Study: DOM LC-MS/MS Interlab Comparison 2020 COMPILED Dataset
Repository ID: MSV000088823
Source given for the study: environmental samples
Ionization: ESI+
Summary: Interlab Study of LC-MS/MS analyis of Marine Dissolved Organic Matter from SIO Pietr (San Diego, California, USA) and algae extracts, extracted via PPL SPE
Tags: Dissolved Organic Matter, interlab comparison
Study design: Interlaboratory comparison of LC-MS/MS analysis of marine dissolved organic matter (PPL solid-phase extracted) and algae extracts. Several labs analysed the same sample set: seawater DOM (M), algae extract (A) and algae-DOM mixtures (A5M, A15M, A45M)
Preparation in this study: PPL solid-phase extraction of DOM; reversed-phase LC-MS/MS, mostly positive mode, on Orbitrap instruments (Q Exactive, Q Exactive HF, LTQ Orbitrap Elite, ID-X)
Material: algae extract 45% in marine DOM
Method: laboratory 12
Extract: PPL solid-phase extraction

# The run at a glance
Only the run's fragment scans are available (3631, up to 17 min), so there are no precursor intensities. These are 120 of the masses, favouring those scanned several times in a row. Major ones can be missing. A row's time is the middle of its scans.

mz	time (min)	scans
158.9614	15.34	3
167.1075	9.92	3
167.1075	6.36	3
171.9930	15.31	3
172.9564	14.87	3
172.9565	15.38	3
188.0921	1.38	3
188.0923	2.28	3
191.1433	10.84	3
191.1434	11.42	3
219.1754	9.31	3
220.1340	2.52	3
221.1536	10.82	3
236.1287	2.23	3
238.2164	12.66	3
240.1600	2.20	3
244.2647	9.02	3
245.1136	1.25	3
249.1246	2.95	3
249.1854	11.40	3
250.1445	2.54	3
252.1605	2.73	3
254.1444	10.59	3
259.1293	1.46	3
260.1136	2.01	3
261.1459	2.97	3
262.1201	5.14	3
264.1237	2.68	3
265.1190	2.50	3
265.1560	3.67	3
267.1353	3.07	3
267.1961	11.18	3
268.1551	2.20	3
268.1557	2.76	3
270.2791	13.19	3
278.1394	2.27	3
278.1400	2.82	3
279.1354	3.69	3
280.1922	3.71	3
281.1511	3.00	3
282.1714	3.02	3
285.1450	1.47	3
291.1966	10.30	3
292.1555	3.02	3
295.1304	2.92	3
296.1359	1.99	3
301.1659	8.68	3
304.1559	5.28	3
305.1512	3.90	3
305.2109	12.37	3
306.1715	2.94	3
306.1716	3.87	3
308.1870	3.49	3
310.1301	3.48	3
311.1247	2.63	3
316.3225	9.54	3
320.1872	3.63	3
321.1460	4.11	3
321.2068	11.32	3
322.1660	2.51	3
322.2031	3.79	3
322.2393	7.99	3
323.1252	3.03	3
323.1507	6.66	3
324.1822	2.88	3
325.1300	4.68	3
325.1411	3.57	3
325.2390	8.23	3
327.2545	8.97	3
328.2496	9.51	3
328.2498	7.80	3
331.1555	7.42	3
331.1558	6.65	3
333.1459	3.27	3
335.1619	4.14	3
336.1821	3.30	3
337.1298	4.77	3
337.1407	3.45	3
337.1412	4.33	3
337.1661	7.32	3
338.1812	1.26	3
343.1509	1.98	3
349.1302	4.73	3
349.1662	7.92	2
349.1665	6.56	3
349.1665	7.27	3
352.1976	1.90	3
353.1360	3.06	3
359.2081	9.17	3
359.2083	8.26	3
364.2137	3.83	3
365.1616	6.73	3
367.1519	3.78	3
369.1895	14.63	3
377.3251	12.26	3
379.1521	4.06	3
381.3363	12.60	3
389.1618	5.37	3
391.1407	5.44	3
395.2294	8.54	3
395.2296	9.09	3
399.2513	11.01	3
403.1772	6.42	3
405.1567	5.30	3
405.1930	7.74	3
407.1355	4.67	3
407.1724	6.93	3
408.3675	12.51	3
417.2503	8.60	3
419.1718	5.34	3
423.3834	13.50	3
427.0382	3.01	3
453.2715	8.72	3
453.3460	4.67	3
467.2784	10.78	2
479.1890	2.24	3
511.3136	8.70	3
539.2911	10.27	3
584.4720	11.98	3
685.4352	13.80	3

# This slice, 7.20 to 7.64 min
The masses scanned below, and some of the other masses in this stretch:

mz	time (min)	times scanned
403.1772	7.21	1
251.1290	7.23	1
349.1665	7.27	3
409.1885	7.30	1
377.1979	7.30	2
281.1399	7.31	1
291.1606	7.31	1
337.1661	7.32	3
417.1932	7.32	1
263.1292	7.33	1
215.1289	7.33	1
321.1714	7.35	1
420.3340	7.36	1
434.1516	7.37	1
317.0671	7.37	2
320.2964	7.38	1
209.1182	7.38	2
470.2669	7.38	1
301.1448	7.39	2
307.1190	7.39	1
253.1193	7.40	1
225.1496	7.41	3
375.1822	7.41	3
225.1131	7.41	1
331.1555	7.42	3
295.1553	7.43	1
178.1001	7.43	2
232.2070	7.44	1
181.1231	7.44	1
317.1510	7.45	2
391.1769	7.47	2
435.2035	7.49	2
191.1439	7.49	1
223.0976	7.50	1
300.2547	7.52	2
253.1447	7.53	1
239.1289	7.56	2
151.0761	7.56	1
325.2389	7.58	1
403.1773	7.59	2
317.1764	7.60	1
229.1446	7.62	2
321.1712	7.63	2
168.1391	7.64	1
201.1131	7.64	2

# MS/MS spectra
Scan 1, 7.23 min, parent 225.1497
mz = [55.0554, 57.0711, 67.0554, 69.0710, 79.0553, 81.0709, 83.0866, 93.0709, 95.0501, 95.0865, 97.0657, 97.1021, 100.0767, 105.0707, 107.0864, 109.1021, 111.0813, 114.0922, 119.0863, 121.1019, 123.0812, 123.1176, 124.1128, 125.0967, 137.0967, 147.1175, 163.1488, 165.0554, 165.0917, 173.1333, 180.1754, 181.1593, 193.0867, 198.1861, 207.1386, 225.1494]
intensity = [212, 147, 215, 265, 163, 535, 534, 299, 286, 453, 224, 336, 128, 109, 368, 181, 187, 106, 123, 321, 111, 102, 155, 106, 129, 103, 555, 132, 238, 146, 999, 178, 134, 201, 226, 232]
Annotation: The ion is C13H21O3+. Estimated probability 0.98.
Peak assignments: 55.0554 = C4H7+ | 57.0711 = C4H9+ | 67.0554 = C5H7+ | 69.0710 = C5H9+ | 79.0553 = C6H7+ | 81.0709 = C6H9+ | 83.0866 = C6H11+ | 93.0709 = C7H9+ | 95.0501 = C6H7O+ | 95.0865 = C7H11+ | 97.0657 = C6H9O+ | 97.1021 = C7H13+ | 105.0707 = C8H9+ | 107.0864 = C8H11+ | 109.1021 = C8H13+ | 111.0813 = C7H11O+ | 119.0863 = C9H11+ | 123.1176 = C9H15+ | 125.0967 = C8H13O+ | 137.0967 = C9H13O+ (loss of C4H8O2) | 147.1175 = C11H15+ (loss of C2H6O3) | 163.1488 = C12H19+ (loss of CH2O3) | 165.0917 = C10H13O2+ (loss of C3H8O) | 181.1593 = C12H21O+ (loss of CO2) | 207.1386 = C13H19O2+ (loss of H2O) | 225.1494 = C13H21O3+ (precursor)

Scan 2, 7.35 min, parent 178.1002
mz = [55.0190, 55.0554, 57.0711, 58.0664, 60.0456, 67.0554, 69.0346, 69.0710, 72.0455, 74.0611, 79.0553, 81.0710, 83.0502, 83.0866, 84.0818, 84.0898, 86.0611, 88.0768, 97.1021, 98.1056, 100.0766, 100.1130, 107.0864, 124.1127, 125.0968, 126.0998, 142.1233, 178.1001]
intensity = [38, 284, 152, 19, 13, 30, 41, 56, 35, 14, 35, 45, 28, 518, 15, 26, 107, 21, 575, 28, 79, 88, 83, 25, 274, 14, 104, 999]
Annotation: Likely formula C8H16ClNO ([M+H]+, ion C8H17ClNO+). Estimated probability 0.89.
Possible structures for C8H16ClNO [M+H]+ (probability): 8-chlorooctanamide, NC(=O)CCCCCCCCl: 34% | 3-chlorooctanamide, CCCCCC(Cl)CC(N)=O: 6% | none of these: 60%
Peak assignments: 55.0190 = C3H3O+ | 55.0554 = C4H7+ | 57.0711 = C4H9+ | 67.0554 = C5H7+ | 69.0346 = C4H5O+ | 69.0710 = C5H9+ | 72.0455 = C3H6NO+ | 79.0553 = C6H7+ | 81.0710 = C6H9+ | 83.0502 = C5H7O+ | 83.0866 = C6H11+ (loss of C2H6ClNO) | 86.0611 = C4H8NO+ (loss of C4H9Cl) | 97.1021 = C7H13+ (loss of CH4ClNO) | 100.0766 = C5H10NO+ (loss of C3H7Cl) | 100.1130 = C6H14N+ (loss of C2H3ClO) | 124.1127 = C8H14N+ | 142.1233 = C8H16NO+ (loss of HCl) | 178.1001 = C8H17ClNO+ (precursor)

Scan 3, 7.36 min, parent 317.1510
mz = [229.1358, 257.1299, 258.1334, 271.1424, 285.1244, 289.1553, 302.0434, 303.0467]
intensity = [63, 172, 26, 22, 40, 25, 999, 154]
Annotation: The ion is C17H21N2O4+. This scan alone may not settle the call.

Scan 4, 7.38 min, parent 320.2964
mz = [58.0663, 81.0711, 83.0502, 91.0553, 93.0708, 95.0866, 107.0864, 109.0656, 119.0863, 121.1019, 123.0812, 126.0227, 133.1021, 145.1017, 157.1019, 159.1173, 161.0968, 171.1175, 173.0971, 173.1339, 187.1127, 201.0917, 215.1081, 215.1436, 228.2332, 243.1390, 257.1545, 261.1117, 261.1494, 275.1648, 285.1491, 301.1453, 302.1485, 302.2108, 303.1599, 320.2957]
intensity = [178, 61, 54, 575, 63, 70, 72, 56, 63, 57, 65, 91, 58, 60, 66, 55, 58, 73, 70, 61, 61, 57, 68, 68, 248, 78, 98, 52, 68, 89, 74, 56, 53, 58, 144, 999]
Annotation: Likely formula C21H38NO ([M]+, ion C21H38NO+). Estimated probability 0.89.
Possible structures for C21H38NO [M]+ (probability): benzyl-(12-hydroxydodecyl)-dimethylazanium, C[N+](C)(CCCCCCCCCCCCO)Cc1ccccc1: 27% | benzyl-(2-hydroxydodecyl)-dimethylazanium, CCCCCCCCCCC(O)C[N+](C)(C)Cc1ccccc1: 4% | none of these: 69%
Peak assignments: 58.0663 = C3H8N+ | 81.0711 = C6H9+ | 83.0502 = C5H7O+ | 91.0553 = C7H7+ | 93.0708 = C7H9+ | 95.0866 = C7H11+ | 107.0864 = C8H11+ | 109.0656 = C7H9O+ | 119.0863 = C9H11+ | 145.1017 = C11H13+ | 157.1019 = C12H13+ | 159.1173 = C12H15+ | 161.0968 = C11H13O+ | 171.1175 = C13H15+ | 173.1339 = C13H17+ | 228.2332 = C14H30NO+ (loss of C7H8) | 320.2957 = C21H38NO+ (precursor)

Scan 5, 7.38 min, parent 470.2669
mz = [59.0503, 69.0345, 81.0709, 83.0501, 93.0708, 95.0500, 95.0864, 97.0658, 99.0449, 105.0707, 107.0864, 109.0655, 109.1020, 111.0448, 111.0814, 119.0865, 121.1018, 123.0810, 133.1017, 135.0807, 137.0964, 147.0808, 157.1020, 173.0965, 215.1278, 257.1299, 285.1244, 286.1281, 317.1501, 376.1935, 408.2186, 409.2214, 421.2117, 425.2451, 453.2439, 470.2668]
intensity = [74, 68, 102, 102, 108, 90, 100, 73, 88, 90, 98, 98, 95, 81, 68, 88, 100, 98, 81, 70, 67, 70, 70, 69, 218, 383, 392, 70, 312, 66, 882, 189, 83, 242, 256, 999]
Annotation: Tentative composition C26H36N3O5+. This scan alone may not settle the call. Estimated probability 0.89.
Peak assignments: 59.0503 = C3H7O+ | 69.0345 = C4H5O+ | 81.0709 = C6H9+ | 83.0501 = C5H7O+ | 93.0708 = C7H9+ | 95.0500 = C6H7O+ | 95.0864 = C7H11+ | 97.0658 = C6H9O+ | 99.0449 = C5H7O2+ | 105.0707 = C8H9+ | 107.0864 = C8H11+ | 109.0655 = C7H9O+ | 109.1020 = C8H13+ | 111.0448 = C6H7O2+ | 111.0814 = C7H11O+ | 119.0865 = C9H11+ | 137.0964 = C9H13O+ | 147.0808 = C10H11O+ | 157.1020 = C12H13+ | 173.0965 = C12H13O+ | 257.1299 = C15H17N2O2+ | 285.1244 = C16H17N2O3+ | 317.1501 = C17H21N2O4+ | 376.1935 = C24H26NO3+ | 408.2186 = C25H30NO4+ (loss of CH6N2O) | 425.2451 = C25H33N2O4+ (loss of CH3NO) | 470.2668 = C26H36N3O5+ (precursor)

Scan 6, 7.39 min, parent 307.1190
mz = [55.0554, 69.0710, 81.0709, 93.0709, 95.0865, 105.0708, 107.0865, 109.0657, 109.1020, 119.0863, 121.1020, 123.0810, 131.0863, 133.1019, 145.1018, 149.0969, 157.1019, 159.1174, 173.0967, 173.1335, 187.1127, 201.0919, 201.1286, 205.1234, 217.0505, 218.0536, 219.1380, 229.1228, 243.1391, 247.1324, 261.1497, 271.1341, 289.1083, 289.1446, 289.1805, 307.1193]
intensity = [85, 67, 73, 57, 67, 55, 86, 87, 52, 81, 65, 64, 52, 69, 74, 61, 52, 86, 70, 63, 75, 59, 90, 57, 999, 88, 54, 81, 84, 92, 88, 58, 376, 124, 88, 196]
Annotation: Tentative composition C16H19O6+. This spectrum alone may not be enough to confirm it. Estimated probability 0.69.
Peak assignments: 55.0554 = C4H7+ | 69.0710 = C5H9+ | 81.0709 = C6H9+ | 93.0709 = C7H9+ | 95.0865 = C7H11+ | 105.0708 = C8H9+ | 107.0865 = C8H11+ | 109.0657 = C7H9O+ | 109.1020 = C8H13+ | 119.0863 = C9H11+ | 131.0863 = C10H11+ | 145.1018 = C11H13+ | 149.0969 = C10H13O+ | 157.1019 = C12H13+ | 159.1174 = C12H15+ | 173.0967 = C12H13O+ | 173.1335 = C13H17+ | 187.1127 = C13H15O+ | 201.0919 = C13H13O2+ | 201.1286 = C14H17O+ | 205.1234 = C13H17O2+ | 217.0505 = C12H9O4+ (loss of C4H10O2) | 219.1380 = C14H19O2+ (loss of C2O4) | 229.1228 = C15H17O2+ (loss of CH2O4) | 289.1083 = C16H17O5+ (loss of H2O) | 307.1193 = C16H19O6+ (precursor)

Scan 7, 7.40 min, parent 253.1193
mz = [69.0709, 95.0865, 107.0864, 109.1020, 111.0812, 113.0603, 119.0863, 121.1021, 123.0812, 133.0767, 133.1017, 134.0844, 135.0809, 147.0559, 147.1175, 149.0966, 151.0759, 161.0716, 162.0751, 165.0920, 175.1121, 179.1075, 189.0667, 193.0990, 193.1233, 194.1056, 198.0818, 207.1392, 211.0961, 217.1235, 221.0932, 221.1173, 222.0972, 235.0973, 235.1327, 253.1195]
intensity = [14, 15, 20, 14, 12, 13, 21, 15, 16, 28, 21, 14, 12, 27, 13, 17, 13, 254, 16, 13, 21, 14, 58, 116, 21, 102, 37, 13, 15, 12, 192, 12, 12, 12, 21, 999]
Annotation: Likely formula C12H16N2O4 ([M+H]+, ion C12H17N2O4+). This scan alone may not settle the call. Estimated probability 0.86.
Peak assignments: 69.0709 = C5H9+ | 95.0865 = C7H11+ | 107.0864 = C8H11+ | 109.1020 = C8H13+ | 111.0812 = C7H11O+ | 113.0603 = C6H9O2+ | 119.0863 = C9H11+ | 133.0767 = C8H9N2+ | 147.0559 = C8H7N2O+ | 147.1175 = C11H15+ | 149.0966 = C10H13O+ | 151.0759 = C9H11O2+ | 161.0716 = C9H9N2O+ (loss of C3H8O3) | 165.0920 = C10H13O2+ (loss of C2H4N2O2) | 179.1075 = C11H15O2+ (loss of CH2N2O2) | 189.0667 = C10H9N2O2+ | 193.0990 = C10H13N2O2+ (loss of C2H4O2) | 194.1056 = C10H14N2O2+• | 221.0932 = C11H13N2O3+ (loss of CH4O) | 253.1195 = C12H17N2O4+ (precursor)

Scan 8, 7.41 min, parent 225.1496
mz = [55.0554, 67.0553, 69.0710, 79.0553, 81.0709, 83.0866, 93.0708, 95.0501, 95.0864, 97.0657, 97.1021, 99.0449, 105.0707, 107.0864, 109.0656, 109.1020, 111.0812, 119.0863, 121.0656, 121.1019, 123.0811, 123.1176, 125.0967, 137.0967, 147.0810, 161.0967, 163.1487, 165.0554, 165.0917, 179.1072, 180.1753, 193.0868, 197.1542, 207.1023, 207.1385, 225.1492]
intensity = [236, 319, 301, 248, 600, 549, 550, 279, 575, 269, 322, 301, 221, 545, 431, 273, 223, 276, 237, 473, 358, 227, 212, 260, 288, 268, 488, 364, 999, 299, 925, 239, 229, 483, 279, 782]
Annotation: Likely formula C13H20O3 ([M+H]+, ion C13H21O3+). Estimated probability 0.84.
Peak assignments: 55.0554 = C4H7+ | 67.0553 = C5H7+ | 69.0710 = C5H9+ | 79.0553 = C6H7+ | 81.0709 = C6H9+ | 83.0866 = C6H11+ | 93.0708 = C7H9+ | 95.0501 = C6H7O+ | 95.0864 = C7H11+ | 97.0657 = C6H9O+ | 97.1021 = C7H13+ | 99.0449 = C5H7O2+ | 105.0707 = C8H9+ | 107.0864 = C8H11+ | 109.0656 = C7H9O+ | 109.1020 = C8H13+ | 111.0812 = C7H11O+ | 119.0863 = C9H11+ | 121.0656 = C8H9O+ | 123.1176 = C9H15+ | 125.0967 = C8H13O+ | 137.0967 = C9H13O+ (loss of C4H8O2) | 147.0810 = C10H11O+ | 161.0967 = C11H13O+ | 163.1487 = C12H19+ (loss of CH2O3) | 165.0917 = C10H13O2+ (loss of C3H8O) | 179.1072 = C11H15O2+ (loss of C2H6O) | 197.1542 = C12H21O2+ (loss of CO) | 207.1385 = C13H19O2+ (loss of H2O) | 225.1492 = C13H21O3+ (precursor)

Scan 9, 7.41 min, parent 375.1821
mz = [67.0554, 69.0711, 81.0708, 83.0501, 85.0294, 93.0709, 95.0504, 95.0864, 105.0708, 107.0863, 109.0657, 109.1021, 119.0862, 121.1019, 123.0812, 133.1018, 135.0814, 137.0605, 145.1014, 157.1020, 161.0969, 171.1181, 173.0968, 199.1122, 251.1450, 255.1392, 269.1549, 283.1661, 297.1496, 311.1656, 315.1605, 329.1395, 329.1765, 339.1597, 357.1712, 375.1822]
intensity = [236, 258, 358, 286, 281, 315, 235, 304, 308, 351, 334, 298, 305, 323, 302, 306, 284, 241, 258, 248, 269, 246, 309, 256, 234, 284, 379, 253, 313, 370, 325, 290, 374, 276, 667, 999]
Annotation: The ion is C21H27O6+. Estimated probability 1.00.
Peak assignments: 67.0554 = C5H7+ | 69.0711 = C5H9+ | 81.0708 = C6H9+ | 83.0501 = C5H7O+ | 85.0294 = C4H5O2+ | 93.0709 = C7H9+ | 95.0504 = C6H7O+ | 95.0864 = C7H11+ | 105.0708 = C8H9+ | 107.0863 = C8H11+ | 109.0657 = C7H9O+ | 109.1021 = C8H13+ | 119.0862 = C9H11+ | 137.0605 = C8H9O2+ | 145.1014 = C11H13+ | 157.1020 = C12H13+ | 161.0969 = C11H13O+ | 171.1181 = C13H15+ | 173.0968 = C12H13O+ | 199.1122 = C14H15O+ | 251.1450 = C18H19O+ | 255.1392 = C17H19O2+ | 269.1549 = C18H21O2+ | 297.1496 = C19H21O3+ (loss of C2H6O3) | 311.1656 = C20H23O3+ (loss of CH2O2 + H2O) | 315.1605 = C19H23O4+ (loss of C2H4O2) | 329.1395 = C19H21O5+ (loss of C2H6O) | 329.1765 = C20H25O4+ (loss of CH2O2) | 339.1597 = C21H23O4+ (loss of 2 H2O) | 357.1712 = C21H25O5+ (loss of H2O) | 375.1822 = C21H27O6+ (precursor)

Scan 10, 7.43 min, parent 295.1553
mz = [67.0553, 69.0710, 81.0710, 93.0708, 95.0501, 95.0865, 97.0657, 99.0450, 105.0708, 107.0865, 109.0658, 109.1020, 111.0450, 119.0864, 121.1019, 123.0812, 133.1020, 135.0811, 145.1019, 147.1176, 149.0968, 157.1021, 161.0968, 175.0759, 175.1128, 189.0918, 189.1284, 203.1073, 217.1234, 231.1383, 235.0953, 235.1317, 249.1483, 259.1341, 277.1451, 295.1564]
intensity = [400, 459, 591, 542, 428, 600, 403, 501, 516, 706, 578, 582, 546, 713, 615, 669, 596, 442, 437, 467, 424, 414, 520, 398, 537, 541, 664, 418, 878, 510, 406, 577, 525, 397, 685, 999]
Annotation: Likely formula C16H22O5 ([M+H]+, ion C16H23O5+). Estimated probability 0.85.
Peak assignments: 67.0553 = C5H7+ | 69.0710 = C5H9+ | 81.0710 = C6H9+ | 93.0708 = C7H9+ | 95.0501 = C6H7O+ | 95.0865 = C7H11+ | 97.0657 = C6H9O+ | 99.0450 = C5H7O2+ | 105.0708 = C8H9+ | 107.0865 = C8H11+ | 109.0658 = C7H9O+ | 109.1020 = C8H13+ | 111.0450 = C6H7O2+ | 119.0864 = C9H11+ | 145.1019 = C11H13+ | 147.1176 = C11H15+ | 149.0968 = C10H13O+ | 157.1021 = C12H13+ | 161.0968 = C11H13O+ | 175.0759 = C11H11O2+ | 175.1128 = C12H15O+ | 189.0918 = C12H13O2+ | 189.1284 = C13H17O+ | 203.1073 = C13H15O2+ (loss of C3H8O3) | 217.1234 = C14H17O2+ (loss of C2H6O3) | 231.1383 = C15H19O2+ (loss of CH2O2 + H2O) | 259.1341 = C16H19O3+ (loss of 2 H2O) | 277.1451 = C16H21O4+ (loss of H2O) | 295.1564 = C16H23O5+ (precursor)

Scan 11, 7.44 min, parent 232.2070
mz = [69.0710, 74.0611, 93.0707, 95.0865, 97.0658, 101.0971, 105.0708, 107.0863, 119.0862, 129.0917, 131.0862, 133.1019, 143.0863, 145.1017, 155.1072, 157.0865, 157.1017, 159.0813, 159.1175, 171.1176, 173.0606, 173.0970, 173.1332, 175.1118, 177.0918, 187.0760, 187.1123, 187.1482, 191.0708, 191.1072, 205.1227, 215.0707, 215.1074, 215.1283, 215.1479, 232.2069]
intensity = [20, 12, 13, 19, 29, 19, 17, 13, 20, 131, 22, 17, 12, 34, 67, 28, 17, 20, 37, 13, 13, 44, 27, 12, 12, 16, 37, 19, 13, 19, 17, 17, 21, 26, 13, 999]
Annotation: Tentative composition C16H26N+.

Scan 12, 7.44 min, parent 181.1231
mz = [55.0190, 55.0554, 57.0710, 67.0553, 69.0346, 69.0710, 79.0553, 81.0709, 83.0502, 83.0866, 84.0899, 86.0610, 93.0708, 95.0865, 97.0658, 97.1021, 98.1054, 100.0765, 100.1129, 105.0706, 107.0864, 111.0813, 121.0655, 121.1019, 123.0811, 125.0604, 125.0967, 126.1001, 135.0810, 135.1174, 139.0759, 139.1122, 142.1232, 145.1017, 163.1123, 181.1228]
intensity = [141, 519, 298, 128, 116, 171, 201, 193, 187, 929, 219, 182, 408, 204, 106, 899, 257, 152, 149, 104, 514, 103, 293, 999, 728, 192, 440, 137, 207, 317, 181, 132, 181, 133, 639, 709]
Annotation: The ion is C11H17O2+. Estimated probability 1.00.
Peak assignments: 55.0190 = C3H3O+ | 55.0554 = C4H7+ | 57.0710 = C4H9+ | 67.0553 = C5H7+ | 69.0346 = C4H5O+ | 69.0710 = C5H9+ | 79.0553 = C6H7+ | 81.0709 = C6H9+ | 83.0502 = C5H7O+ (loss of C6H10O) | 83.0866 = C6H11+ (loss of C5H6O2) | 93.0708 = C7H9+ (loss of C4H8O2) | 95.0865 = C7H11+ (loss of C4H6O2) | 97.0658 = C6H9O+ (loss of C5H8O) | 97.1021 = C7H13+ (loss of C4H4O2) | 105.0706 = C8H9+ (loss of C3H8O2) | 107.0864 = C8H11+ (loss of C3H6O2) | 111.0813 = C7H11O+ (loss of C4H6O) | 121.0655 = C8H9O+ (loss of C3H8O) | 125.0604 = C7H9O2+ (loss of C4H8) | 125.0967 = C8H13O+ (loss of C3H4O) | 135.1174 = C10H15+ (loss of CH2O2) | 139.0759 = C8H11O2+ (loss of C3H6) | 139.1122 = C9H15O+ (loss of C2H2O) | 145.1017 = C11H13+ (loss of 2 H2O) | 163.1123 = C11H15O+ (loss of H2O) | 181.1228 = C11H17O2+ (precursor)

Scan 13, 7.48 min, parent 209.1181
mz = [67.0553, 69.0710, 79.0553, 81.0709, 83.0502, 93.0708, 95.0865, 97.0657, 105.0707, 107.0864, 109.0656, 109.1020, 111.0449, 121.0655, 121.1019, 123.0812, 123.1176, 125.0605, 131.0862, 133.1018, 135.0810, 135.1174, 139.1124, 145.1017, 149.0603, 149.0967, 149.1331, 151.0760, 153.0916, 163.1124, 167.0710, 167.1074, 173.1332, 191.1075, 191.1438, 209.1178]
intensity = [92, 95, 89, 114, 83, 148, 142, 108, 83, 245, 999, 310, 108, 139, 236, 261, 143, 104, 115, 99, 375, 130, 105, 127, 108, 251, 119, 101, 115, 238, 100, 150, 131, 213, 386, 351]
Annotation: The ion is C12H17O3+. Estimated probability 0.99.
Peak assignments: 67.0553 = C5H7+ | 69.0710 = C5H9+ | 79.0553 = C6H7+ | 81.0709 = C6H9+ | 83.0502 = C5H7O+ | 93.0708 = C7H9+ | 95.0865 = C7H11+ | 97.0657 = C6H9O+ | 105.0707 = C8H9+ | 107.0864 = C8H11+ | 109.0656 = C7H9O+ | 109.1020 = C8H13+ | 111.0449 = C6H7O2+ (loss of C6H10O) | 121.0655 = C8H9O+ (loss of C4H8O2) | 123.1176 = C9H15+ (loss of C3H2O3) | 125.0605 = C7H9O2+ (loss of C5H8O) | 131.0862 = C10H11+ (loss of C2H6O3) | 135.1174 = C10H15+ (loss of C2H2O3) | 139.1124 = C9H15O+ (loss of C3H2O2) | 145.1017 = C11H13+ (loss of CH2O2 + H2O) | 149.0603 = C9H9O2+ (loss of C3H8O) | 149.0967 = C10H13O+ (loss of C2H4O2) | 151.0760 = C9H11O2+ (loss of C3H6O) | 153.0916 = C9H13O2+ (loss of C3H4O) | 163.1124 = C11H15O+ (loss of CH2O2) | 167.0710 = C9H11O3+ (loss of C3H6) | 167.1074 = C10H15O2+ (loss of C2H2O) | 191.1075 = C12H15O2+ (loss of H2O) | 209.1178 = C12H17O3+ (precursor)

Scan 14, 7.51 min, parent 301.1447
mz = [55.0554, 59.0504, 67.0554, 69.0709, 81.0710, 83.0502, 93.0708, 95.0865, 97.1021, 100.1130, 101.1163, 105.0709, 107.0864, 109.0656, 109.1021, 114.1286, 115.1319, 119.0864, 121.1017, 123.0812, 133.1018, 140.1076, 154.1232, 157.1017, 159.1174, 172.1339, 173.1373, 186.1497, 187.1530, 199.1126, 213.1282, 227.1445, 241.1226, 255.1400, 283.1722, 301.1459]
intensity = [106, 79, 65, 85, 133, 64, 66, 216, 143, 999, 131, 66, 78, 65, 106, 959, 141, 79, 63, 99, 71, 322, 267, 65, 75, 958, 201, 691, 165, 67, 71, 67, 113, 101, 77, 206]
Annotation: Tentative composition C18H21O4+. This spectrum alone may not be enough to confirm it. Much of the strong signal is not assigned to this ion.

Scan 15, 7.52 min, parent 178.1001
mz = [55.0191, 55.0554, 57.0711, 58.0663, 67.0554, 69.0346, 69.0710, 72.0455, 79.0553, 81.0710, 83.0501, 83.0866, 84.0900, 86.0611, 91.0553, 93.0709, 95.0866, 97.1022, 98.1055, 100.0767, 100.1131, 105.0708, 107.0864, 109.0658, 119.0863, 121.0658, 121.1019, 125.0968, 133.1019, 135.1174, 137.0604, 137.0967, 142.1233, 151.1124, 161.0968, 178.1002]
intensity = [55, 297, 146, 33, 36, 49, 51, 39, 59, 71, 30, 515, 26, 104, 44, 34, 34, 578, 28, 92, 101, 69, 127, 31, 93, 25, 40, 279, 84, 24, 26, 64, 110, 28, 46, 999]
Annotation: Likely formula C8H16ClNO ([M+H]+, ion C8H17ClNO+). Estimated probability 0.87.
Possible structures for C8H16ClNO [M+H]+ (probability): 8-chlorooctanamide, NC(=O)CCCCCCCCl: 34% | 3-chlorooctanamide, CCCCCC(Cl)CC(N)=O: 6% | none of these: 60%
Peak assignments: 55.0191 = C3H3O+ | 55.0554 = C4H7+ | 57.0711 = C4H9+ | 58.0663 = C3H8N+ | 67.0554 = C5H7+ | 69.0346 = C4H5O+ | 69.0710 = C5H9+ | 72.0455 = C3H6NO+ | 79.0553 = C6H7+ | 81.0710 = C6H9+ | 83.0501 = C5H7O+ | 83.0866 = C6H11+ (loss of C2H6ClNO) | 86.0611 = C4H8NO+ (loss of C4H9Cl) | 93.0709 = C7H9+ | 95.0866 = C7H11+ | 97.1022 = C7H13+ (loss of CH4ClNO) | 100.0767 = C5H10NO+ (loss of C3H7Cl) | 100.1131 = C6H14N+ (loss of C2H3ClO) | 142.1233 = C8H16NO+ (loss of HCl) | 178.1002 = C8H17ClNO+ (precursor)

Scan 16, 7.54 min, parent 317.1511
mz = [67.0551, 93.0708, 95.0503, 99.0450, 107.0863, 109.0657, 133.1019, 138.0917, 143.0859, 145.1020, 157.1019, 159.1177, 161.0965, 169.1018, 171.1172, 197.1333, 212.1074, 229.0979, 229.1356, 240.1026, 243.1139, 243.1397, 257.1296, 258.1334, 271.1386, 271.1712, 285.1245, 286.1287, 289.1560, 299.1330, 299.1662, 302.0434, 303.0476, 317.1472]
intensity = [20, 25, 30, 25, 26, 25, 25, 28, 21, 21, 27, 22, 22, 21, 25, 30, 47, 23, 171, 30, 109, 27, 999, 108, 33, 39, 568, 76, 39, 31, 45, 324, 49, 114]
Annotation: Likely formula C17H20N2O4 ([M+H]+, ion C17H21N2O4+). Estimated probability 0.81.
Peak assignments: 212.1074 = C14H14NO+ | 229.1356 = C14H17N2O+ (loss of C3H4O3) | 243.1139 = C14H15N2O2+ (loss of C3H6O2) | 257.1296 = C15H17N2O2+ (loss of C2H4O2) | 285.1245 = C16H17N2O3+ (loss of CH4O)

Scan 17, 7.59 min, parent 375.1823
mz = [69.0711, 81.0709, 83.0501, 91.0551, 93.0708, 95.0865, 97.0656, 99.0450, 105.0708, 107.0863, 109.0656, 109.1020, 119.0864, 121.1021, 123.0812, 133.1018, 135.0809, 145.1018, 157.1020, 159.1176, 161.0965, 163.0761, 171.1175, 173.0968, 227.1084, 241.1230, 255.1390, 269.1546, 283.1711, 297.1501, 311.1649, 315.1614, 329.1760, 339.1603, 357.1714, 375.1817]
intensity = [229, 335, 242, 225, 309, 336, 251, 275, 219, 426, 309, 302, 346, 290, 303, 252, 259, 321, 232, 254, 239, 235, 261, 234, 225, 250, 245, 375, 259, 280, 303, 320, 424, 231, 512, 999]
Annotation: Likely formula C21H26O6 ([M+H]+, ion C21H27O6+). Estimated probability 0.85.
Peak assignments: 69.0711 = C5H9+ | 81.0709 = C6H9+ | 83.0501 = C5H7O+ | 91.0551 = C7H7+ | 93.0708 = C7H9+ | 95.0865 = C7H11+ | 97.0656 = C6H9O+ | 99.0450 = C5H7O2+ | 105.0708 = C8H9+ | 107.0863 = C8H11+ | 109.0656 = C7H9O+ | 109.1020 = C8H13+ | 119.0864 = C9H11+ | 145.1018 = C11H13+ | 157.1020 = C12H13+ | 159.1176 = C12H15+ | 161.0965 = C11H13O+ | 163.0761 = C10H11O2+ | 171.1175 = C13H15+ | 173.0968 = C12H13O+ | 227.1084 = C15H15O2+ | 241.1230 = C16H17O2+ | 255.1390 = C17H19O2+ | 269.1546 = C18H21O2+ | 283.1711 = C19H23O2+ (loss of C2H4O4) | 297.1501 = C19H21O3+ (loss of C2H6O3) | 311.1649 = C20H23O3+ (loss of CH2O2 + H2O) | 315.1614 = C19H23O4+ (loss of C2H4O2) | 329.1760 = C20H25O4+ (loss of CH2O2) | 339.1603 = C21H23O4+ (loss of 2 H2O) | 357.1714 = C21H25O5+ (loss of H2O) | 375.1817 = C21H27O6+ (precursor)

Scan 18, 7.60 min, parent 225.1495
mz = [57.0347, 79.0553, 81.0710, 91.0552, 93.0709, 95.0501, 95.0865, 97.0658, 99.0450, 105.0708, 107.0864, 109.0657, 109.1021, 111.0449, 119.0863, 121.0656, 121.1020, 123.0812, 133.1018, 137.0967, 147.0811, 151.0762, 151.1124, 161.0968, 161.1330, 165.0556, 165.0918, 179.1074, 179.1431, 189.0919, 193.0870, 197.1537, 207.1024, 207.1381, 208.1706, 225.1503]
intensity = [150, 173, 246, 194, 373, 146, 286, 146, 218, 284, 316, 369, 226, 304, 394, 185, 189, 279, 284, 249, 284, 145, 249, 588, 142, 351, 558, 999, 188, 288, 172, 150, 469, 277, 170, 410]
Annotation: The ion is C13H21O3+. Estimated probability 1.00.
Peak assignments: 57.0347 = C3H5O+ | 79.0553 = C6H7+ | 81.0710 = C6H9+ | 91.0552 = C7H7+ | 93.0709 = C7H9+ | 95.0501 = C6H7O+ | 95.0865 = C7H11+ | 97.0658 = C6H9O+ | 99.0450 = C5H7O2+ | 105.0708 = C8H9+ | 107.0864 = C8H11+ | 109.0657 = C7H9O+ | 109.1021 = C8H13+ | 111.0449 = C6H7O2+ | 119.0863 = C9H11+ | 121.0656 = C8H9O+ | 137.0967 = C9H13O+ (loss of C4H8O2) | 147.0811 = C10H11O+ | 151.0762 = C9H11O2+ (loss of C4H10O) | 151.1124 = C10H15O+ (loss of C3H6O2) | 161.0968 = C11H13O+ | 161.1330 = C12H17+ (loss of CH2O2 + H2O) | 165.0918 = C10H13O2+ (loss of C3H8O) | 179.1074 = C11H15O2+ (loss of C2H6O) | 179.1431 = C12H19O+ (loss of CH2O2) | 197.1537 = C12H21O2+ (loss of CO) | 207.1381 = C13H19O2+ (loss of H2O) | 225.1503 = C13H21O3+ (precursor)

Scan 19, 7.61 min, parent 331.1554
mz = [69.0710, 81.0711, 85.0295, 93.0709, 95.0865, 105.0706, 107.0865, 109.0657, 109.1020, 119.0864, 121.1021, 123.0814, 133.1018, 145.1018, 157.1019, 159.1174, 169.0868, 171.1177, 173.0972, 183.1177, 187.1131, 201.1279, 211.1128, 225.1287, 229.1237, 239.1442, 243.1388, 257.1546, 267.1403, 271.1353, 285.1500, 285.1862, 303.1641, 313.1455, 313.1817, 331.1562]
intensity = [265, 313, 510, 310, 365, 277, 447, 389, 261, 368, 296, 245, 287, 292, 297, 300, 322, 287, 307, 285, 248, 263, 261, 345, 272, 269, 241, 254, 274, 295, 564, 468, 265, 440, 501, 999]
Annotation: The ion is C19H23O5+. Estimated probability 1.00.
Peak assignments: 69.0710 = C5H9+ | 81.0711 = C6H9+ | 85.0295 = C4H5O2+ | 93.0709 = C7H9+ | 95.0865 = C7H11+ | 105.0706 = C8H9+ | 107.0865 = C8H11+ | 109.0657 = C7H9O+ | 109.1020 = C8H13+ | 119.0864 = C9H11+ | 145.1018 = C11H13+ | 157.1019 = C12H13+ | 159.1174 = C12H15+ | 169.0868 = C9H13O3+ | 171.1177 = C13H15+ | 173.0972 = C12H13O+ | 183.1177 = C14H15+ | 187.1131 = C13H15O+ | 201.1279 = C14H17O+ | 211.1128 = C15H15O+ | 225.1287 = C16H17O+ | 229.1237 = C15H17O2+ | 239.1442 = C17H19O+ (loss of C2H4O4) | 243.1388 = C16H19O2+ (loss of C3H4O3) | 257.1546 = C17H21O2+ (loss of C2H2O3) | 267.1403 = C18H19O2+ (loss of CH2O2 + H2O) | 271.1353 = C17H19O3+ (loss of C2H4O2) | 285.1500 = C18H21O3+ (loss of CH2O2) | 313.1455 = C19H21O4+ (loss of H2O) | 331.1562 = C19H23O5+ (precursor)

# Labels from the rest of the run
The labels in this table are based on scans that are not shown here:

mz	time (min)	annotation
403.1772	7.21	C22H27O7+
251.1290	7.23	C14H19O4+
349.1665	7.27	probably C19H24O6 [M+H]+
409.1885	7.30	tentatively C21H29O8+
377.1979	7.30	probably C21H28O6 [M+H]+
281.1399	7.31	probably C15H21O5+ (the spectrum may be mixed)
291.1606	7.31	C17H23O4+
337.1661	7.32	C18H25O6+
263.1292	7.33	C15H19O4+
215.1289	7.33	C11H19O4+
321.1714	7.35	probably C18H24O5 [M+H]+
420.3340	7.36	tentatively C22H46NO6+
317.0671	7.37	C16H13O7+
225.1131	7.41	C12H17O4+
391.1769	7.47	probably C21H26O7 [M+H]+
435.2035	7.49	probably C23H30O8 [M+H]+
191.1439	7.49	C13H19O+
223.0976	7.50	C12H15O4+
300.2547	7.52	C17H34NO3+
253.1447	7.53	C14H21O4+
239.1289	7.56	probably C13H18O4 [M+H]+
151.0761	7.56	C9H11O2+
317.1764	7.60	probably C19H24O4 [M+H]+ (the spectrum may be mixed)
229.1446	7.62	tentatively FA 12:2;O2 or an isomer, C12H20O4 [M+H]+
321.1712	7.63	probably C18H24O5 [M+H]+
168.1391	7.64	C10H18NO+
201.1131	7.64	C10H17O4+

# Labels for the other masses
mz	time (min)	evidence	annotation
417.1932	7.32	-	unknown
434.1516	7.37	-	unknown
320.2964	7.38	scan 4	probably C21H38NO [M]+
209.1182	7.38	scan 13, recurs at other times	C12H17O3+ (perhaps background, or a peak's tail)
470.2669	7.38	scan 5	tentatively C26H36N3O5+
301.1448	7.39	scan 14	tentatively C18H21O4+ (the spectrum may be mixed)
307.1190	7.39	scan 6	tentatively C16H19O6+
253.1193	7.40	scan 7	probably C12H16N2O4 [M+H]+
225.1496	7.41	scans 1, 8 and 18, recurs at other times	probably C13H20O3 [M+H]+ (perhaps background, or a peak's tail)
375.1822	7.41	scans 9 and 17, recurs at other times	probably C21H26O6 [M+H]+ (perhaps background, or a peak's tail)
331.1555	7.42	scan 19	C19H23O5+
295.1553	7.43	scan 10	probably C16H22O5 [M+H]+
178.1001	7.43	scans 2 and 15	probably C8H16ClNO [M+H]+
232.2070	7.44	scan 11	tentatively C16H26N+
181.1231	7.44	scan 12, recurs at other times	C11H17O2+ (perhaps background, or a peak's tail)
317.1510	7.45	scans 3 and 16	probably C17H20N2O4 [M+H]+
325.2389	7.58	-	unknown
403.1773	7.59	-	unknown